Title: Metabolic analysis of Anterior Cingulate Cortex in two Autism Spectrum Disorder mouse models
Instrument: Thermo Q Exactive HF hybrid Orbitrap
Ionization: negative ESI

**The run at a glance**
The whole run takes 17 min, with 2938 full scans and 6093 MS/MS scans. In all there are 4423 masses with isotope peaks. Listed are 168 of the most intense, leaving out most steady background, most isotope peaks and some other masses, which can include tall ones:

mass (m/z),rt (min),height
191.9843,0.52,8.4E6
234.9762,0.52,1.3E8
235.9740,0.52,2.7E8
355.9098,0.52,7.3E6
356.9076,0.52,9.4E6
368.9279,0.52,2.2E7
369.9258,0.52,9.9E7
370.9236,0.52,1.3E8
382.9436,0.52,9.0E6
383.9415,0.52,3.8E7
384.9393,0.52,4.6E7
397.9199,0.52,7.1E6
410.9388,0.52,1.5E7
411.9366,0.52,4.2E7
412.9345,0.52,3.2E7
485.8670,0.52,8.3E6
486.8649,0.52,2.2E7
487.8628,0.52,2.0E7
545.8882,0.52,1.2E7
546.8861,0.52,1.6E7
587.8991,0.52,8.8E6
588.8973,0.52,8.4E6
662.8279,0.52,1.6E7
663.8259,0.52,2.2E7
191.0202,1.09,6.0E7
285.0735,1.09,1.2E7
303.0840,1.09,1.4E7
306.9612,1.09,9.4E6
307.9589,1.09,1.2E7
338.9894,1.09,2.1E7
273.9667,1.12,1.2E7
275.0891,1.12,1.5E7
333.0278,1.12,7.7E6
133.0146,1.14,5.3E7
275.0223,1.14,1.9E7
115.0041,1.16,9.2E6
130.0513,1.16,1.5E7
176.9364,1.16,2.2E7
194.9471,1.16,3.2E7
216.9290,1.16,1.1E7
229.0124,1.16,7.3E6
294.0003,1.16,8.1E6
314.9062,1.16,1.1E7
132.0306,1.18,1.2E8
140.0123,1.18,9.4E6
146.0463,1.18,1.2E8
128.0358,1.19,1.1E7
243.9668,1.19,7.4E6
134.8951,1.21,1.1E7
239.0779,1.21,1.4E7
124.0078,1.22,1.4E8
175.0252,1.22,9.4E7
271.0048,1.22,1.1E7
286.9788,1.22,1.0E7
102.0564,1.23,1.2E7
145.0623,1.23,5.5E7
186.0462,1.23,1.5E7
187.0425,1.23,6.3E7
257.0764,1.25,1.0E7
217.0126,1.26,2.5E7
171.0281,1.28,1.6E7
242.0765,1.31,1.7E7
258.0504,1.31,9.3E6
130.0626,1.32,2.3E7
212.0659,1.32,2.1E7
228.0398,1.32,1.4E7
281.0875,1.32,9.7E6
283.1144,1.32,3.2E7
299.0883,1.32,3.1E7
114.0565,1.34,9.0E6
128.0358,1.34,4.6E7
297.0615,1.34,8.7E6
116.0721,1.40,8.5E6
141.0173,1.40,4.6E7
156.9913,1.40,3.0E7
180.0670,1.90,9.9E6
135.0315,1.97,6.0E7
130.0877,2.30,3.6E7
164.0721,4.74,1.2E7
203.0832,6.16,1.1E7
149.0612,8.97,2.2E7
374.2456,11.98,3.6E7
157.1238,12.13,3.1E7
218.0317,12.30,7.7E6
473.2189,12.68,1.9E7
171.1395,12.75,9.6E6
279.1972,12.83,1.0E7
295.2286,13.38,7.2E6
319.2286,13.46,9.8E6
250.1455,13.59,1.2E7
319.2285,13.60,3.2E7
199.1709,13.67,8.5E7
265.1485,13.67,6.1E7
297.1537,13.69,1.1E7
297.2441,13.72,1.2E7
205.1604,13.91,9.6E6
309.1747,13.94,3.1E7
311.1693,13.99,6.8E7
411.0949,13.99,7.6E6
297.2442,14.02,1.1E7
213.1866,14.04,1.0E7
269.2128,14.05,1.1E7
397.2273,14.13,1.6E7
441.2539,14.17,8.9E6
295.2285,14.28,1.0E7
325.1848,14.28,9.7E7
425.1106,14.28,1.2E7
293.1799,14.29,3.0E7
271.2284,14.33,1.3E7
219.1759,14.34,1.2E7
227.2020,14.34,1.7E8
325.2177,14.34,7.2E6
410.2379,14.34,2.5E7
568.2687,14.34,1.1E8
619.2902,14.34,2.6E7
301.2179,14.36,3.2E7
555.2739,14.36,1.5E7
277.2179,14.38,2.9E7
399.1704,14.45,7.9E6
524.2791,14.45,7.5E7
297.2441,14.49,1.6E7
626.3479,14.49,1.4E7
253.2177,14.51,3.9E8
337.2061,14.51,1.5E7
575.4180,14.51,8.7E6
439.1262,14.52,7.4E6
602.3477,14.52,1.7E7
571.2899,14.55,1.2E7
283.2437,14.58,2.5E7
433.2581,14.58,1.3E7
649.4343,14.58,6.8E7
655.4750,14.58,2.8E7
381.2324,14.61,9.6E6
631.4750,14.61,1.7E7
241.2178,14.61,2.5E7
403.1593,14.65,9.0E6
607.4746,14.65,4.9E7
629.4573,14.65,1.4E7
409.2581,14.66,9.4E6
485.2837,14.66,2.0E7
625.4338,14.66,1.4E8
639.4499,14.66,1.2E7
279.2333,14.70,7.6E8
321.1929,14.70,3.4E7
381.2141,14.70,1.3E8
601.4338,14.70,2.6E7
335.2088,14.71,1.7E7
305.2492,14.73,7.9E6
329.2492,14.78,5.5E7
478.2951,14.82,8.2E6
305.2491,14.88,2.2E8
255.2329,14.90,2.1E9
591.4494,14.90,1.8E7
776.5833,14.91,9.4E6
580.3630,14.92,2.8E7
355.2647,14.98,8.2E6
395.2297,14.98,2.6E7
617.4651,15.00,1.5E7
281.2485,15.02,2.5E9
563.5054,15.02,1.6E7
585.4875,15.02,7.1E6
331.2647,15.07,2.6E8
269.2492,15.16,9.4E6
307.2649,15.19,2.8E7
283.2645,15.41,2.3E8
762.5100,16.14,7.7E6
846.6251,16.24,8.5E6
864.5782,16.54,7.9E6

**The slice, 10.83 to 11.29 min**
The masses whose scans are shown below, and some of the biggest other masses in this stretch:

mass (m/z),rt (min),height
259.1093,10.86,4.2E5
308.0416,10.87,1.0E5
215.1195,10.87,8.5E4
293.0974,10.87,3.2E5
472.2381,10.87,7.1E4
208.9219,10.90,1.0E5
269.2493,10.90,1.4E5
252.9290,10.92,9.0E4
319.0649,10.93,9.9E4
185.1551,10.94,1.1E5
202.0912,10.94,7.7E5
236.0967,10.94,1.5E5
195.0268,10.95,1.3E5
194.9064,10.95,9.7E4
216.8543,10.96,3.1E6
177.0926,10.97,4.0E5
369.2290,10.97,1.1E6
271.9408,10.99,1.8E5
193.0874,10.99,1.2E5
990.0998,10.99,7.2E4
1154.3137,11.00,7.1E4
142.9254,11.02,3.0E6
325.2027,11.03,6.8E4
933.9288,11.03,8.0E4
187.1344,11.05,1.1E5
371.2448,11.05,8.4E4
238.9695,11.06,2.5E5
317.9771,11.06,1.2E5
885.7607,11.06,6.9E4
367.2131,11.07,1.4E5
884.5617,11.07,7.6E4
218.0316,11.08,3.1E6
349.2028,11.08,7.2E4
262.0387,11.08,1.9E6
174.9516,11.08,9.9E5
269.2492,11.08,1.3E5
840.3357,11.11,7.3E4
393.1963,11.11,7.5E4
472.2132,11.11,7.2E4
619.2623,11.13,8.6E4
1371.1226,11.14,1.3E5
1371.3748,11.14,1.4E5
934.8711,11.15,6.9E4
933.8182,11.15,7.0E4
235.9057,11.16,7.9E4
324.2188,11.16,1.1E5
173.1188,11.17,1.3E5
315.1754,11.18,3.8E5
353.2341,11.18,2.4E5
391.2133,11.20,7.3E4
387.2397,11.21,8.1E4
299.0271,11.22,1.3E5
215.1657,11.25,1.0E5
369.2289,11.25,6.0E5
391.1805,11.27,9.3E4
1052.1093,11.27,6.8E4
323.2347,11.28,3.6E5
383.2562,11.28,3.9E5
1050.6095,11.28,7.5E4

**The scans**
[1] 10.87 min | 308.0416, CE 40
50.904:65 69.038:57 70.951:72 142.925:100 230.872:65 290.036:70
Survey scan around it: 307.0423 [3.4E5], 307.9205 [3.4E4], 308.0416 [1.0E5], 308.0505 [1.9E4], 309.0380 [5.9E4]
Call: Reads as inorganic or metal-containing ion.

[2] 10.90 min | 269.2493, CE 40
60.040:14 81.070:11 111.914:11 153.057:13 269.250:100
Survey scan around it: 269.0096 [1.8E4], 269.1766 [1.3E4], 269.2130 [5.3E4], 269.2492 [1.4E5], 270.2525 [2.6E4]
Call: Ion formula C17H33O2-; adduct and structure open.

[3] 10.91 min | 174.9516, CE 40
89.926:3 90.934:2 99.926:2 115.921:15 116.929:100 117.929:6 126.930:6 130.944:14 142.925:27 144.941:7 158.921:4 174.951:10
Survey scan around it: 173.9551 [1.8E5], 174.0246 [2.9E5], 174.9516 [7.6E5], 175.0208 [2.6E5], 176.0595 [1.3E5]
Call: Reads as inorganic or metal-containing ion.

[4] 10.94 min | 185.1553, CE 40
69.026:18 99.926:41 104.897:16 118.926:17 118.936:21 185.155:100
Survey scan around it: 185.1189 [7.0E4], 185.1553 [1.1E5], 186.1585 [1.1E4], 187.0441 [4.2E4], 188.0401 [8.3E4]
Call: Ion formula C11H21O2-; adduct and structure open.

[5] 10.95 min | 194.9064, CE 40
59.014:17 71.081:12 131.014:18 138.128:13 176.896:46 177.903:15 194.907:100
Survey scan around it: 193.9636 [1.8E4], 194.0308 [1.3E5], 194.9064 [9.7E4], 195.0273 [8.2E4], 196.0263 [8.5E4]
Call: Reads as inorganic or metal-containing ion. The spectrum may be mixed.

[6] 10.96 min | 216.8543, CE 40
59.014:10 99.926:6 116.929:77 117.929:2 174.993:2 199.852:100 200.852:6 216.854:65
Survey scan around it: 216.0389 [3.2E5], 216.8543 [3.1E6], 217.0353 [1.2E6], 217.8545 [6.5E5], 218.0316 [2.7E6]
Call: Reads as inorganic or metal-containing ion.

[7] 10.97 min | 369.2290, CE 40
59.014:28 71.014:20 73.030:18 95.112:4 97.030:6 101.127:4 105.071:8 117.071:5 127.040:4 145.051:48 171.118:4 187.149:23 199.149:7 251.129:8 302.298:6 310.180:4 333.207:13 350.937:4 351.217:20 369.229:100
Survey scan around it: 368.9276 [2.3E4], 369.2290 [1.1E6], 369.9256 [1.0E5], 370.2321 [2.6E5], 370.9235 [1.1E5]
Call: C20H33O6-; most likely C20H34O6 as [M-H]-. No structure assigned. Likely class: Fatty Acyls.
Fragment ions:
59.014 C2H3O2-
71.014 C3H3O2-
73.030 C3H5O2-
97.030 C5H5O2-
105.071 C8H9-
117.071 C9H9-
127.040 C6H7O3-
145.051 C6H9O4-
171.118 C13H15-
187.149 C14H19-
199.149 C15H19-
251.129 C14H19O4-
333.207 C20H29O4- (2 H2O lost)
369.229 precursor

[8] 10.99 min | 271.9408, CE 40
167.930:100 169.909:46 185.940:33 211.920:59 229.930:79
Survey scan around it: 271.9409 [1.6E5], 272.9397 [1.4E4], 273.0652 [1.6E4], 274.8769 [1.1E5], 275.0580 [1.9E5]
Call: Reads as inorganic or metal-containing ion.

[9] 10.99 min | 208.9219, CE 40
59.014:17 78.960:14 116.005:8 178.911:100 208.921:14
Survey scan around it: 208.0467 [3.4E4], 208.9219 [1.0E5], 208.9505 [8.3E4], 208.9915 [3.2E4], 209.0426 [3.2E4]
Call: Reads as inorganic or metal-containing ion. A better scan would help confirm this. The spectrum may be mixed.

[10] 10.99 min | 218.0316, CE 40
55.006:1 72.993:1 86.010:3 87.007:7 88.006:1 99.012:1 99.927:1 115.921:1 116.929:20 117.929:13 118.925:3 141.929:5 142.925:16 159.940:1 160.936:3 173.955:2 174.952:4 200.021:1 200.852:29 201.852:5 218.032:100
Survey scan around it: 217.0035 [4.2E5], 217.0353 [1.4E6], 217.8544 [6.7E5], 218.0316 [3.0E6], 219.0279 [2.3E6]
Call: Reads as inorganic or metal-containing ion.

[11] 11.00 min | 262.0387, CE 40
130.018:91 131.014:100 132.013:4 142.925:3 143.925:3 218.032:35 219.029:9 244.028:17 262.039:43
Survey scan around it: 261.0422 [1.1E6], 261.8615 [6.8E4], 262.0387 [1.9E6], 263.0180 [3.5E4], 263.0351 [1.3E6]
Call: Reads as metal adduct ion.

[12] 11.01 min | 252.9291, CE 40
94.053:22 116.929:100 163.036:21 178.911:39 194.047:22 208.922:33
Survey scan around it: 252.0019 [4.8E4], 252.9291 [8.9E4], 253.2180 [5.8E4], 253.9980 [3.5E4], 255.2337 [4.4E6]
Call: Reads as inorganic or metal-containing ion. The spectrum may be mixed.

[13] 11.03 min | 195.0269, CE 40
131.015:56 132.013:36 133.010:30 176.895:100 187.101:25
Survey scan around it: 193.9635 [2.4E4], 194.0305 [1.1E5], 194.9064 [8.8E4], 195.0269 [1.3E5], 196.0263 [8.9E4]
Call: Reads as inorganic or metal-containing ion. A better scan would help confirm this.

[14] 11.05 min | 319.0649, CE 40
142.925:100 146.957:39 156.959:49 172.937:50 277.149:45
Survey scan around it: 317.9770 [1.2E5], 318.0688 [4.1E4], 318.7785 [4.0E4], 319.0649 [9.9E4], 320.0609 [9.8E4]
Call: Reads as inorganic or metal-containing ion.

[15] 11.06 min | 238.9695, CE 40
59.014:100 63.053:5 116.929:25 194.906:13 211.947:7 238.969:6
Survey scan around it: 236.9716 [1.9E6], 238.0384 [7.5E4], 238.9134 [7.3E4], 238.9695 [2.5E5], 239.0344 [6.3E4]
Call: Tentative formulas, best first: C6H7O6S2- 0.40.

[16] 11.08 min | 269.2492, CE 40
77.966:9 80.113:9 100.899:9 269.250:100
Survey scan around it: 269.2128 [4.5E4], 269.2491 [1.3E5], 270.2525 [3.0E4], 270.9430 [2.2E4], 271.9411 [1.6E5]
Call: Ion formula C17H33O2-; adduct and structure open.

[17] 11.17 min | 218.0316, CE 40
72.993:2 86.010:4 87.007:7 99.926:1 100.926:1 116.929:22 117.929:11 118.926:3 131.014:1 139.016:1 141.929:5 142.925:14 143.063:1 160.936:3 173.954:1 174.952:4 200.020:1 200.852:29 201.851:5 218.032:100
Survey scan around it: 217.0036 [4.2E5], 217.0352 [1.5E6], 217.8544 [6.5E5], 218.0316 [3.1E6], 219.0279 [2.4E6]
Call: Reads as inorganic or metal-containing ion.

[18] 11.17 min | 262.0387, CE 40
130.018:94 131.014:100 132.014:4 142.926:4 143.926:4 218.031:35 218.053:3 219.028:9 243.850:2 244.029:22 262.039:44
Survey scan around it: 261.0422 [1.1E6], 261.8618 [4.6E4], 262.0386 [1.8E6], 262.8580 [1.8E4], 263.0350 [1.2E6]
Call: Reads as metal adduct ion.

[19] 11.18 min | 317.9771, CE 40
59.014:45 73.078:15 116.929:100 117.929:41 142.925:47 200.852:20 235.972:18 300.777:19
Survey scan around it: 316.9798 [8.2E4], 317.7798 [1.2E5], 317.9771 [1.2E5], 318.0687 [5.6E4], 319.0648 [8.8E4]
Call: Reads as inorganic or metal-containing ion. The spectrum may be mixed.

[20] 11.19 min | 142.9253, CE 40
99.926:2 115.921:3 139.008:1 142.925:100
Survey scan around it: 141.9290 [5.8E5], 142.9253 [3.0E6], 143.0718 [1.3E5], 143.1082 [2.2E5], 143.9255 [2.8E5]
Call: Best ion formula, uncertain: C3BrN2-. A better scan would help confirm this.

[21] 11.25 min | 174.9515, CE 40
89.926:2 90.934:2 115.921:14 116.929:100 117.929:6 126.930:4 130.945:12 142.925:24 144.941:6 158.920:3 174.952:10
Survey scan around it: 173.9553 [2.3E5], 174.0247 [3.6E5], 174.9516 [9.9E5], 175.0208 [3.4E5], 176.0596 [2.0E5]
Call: Reads as inorganic or metal-containing ion.

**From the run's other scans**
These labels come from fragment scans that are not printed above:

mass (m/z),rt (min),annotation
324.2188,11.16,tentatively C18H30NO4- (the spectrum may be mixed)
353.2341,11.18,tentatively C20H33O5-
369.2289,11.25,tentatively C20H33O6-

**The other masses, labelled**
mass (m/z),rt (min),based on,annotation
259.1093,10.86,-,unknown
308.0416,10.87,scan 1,probably an inorganic or metal-containing ion
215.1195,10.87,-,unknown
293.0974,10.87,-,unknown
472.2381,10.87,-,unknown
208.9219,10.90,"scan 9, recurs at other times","probably an inorganic or metal-containing ion (perhaps background, or a peak's tail)"
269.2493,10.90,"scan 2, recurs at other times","probably C17H33O2- (perhaps background, or a peak's tail)"
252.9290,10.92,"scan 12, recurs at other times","probably an inorganic or metal-containing ion (perhaps background, or a peak's tail)"
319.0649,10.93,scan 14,probably an inorganic or metal-containing ion
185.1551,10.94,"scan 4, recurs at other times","probably C11H21O2- (perhaps background, or a peak's tail)"
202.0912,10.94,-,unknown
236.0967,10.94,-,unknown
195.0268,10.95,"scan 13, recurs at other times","probably an inorganic or metal-containing ion (perhaps background, or a peak's tail)"
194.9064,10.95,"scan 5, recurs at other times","probably an inorganic or metal-containing ion (perhaps background, or a peak's tail)"
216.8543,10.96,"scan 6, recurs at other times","probably an inorganic or metal-containing ion (perhaps background, or a peak's tail)"
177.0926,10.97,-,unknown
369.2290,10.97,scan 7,probably C20H34O6 [M-H]-
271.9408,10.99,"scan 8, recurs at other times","probably an inorganic or metal-containing ion (perhaps background, or a peak's tail)"
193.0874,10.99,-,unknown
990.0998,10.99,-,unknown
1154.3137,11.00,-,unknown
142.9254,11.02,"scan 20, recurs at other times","tentatively C3BrN2- (perhaps background, or a peak's tail)"
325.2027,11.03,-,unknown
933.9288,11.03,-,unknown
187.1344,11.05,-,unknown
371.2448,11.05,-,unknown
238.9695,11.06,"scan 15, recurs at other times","unknown (perhaps background, or a peak's tail)"
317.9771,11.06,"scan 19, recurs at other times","probably an inorganic or metal-containing ion (perhaps background, or a peak's tail)"
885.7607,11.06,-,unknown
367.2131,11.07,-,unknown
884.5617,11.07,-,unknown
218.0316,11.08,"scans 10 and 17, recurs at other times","probably an inorganic or metal-containing ion (perhaps background, or a peak's tail)"
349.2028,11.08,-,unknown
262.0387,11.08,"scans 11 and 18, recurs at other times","probably a metal adduct ion (perhaps background, or a peak's tail)"
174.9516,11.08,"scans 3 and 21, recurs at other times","probably an inorganic or metal-containing ion (perhaps background, or a peak's tail)"
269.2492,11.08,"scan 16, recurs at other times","probably C17H33O2- (perhaps background, or a peak's tail)"
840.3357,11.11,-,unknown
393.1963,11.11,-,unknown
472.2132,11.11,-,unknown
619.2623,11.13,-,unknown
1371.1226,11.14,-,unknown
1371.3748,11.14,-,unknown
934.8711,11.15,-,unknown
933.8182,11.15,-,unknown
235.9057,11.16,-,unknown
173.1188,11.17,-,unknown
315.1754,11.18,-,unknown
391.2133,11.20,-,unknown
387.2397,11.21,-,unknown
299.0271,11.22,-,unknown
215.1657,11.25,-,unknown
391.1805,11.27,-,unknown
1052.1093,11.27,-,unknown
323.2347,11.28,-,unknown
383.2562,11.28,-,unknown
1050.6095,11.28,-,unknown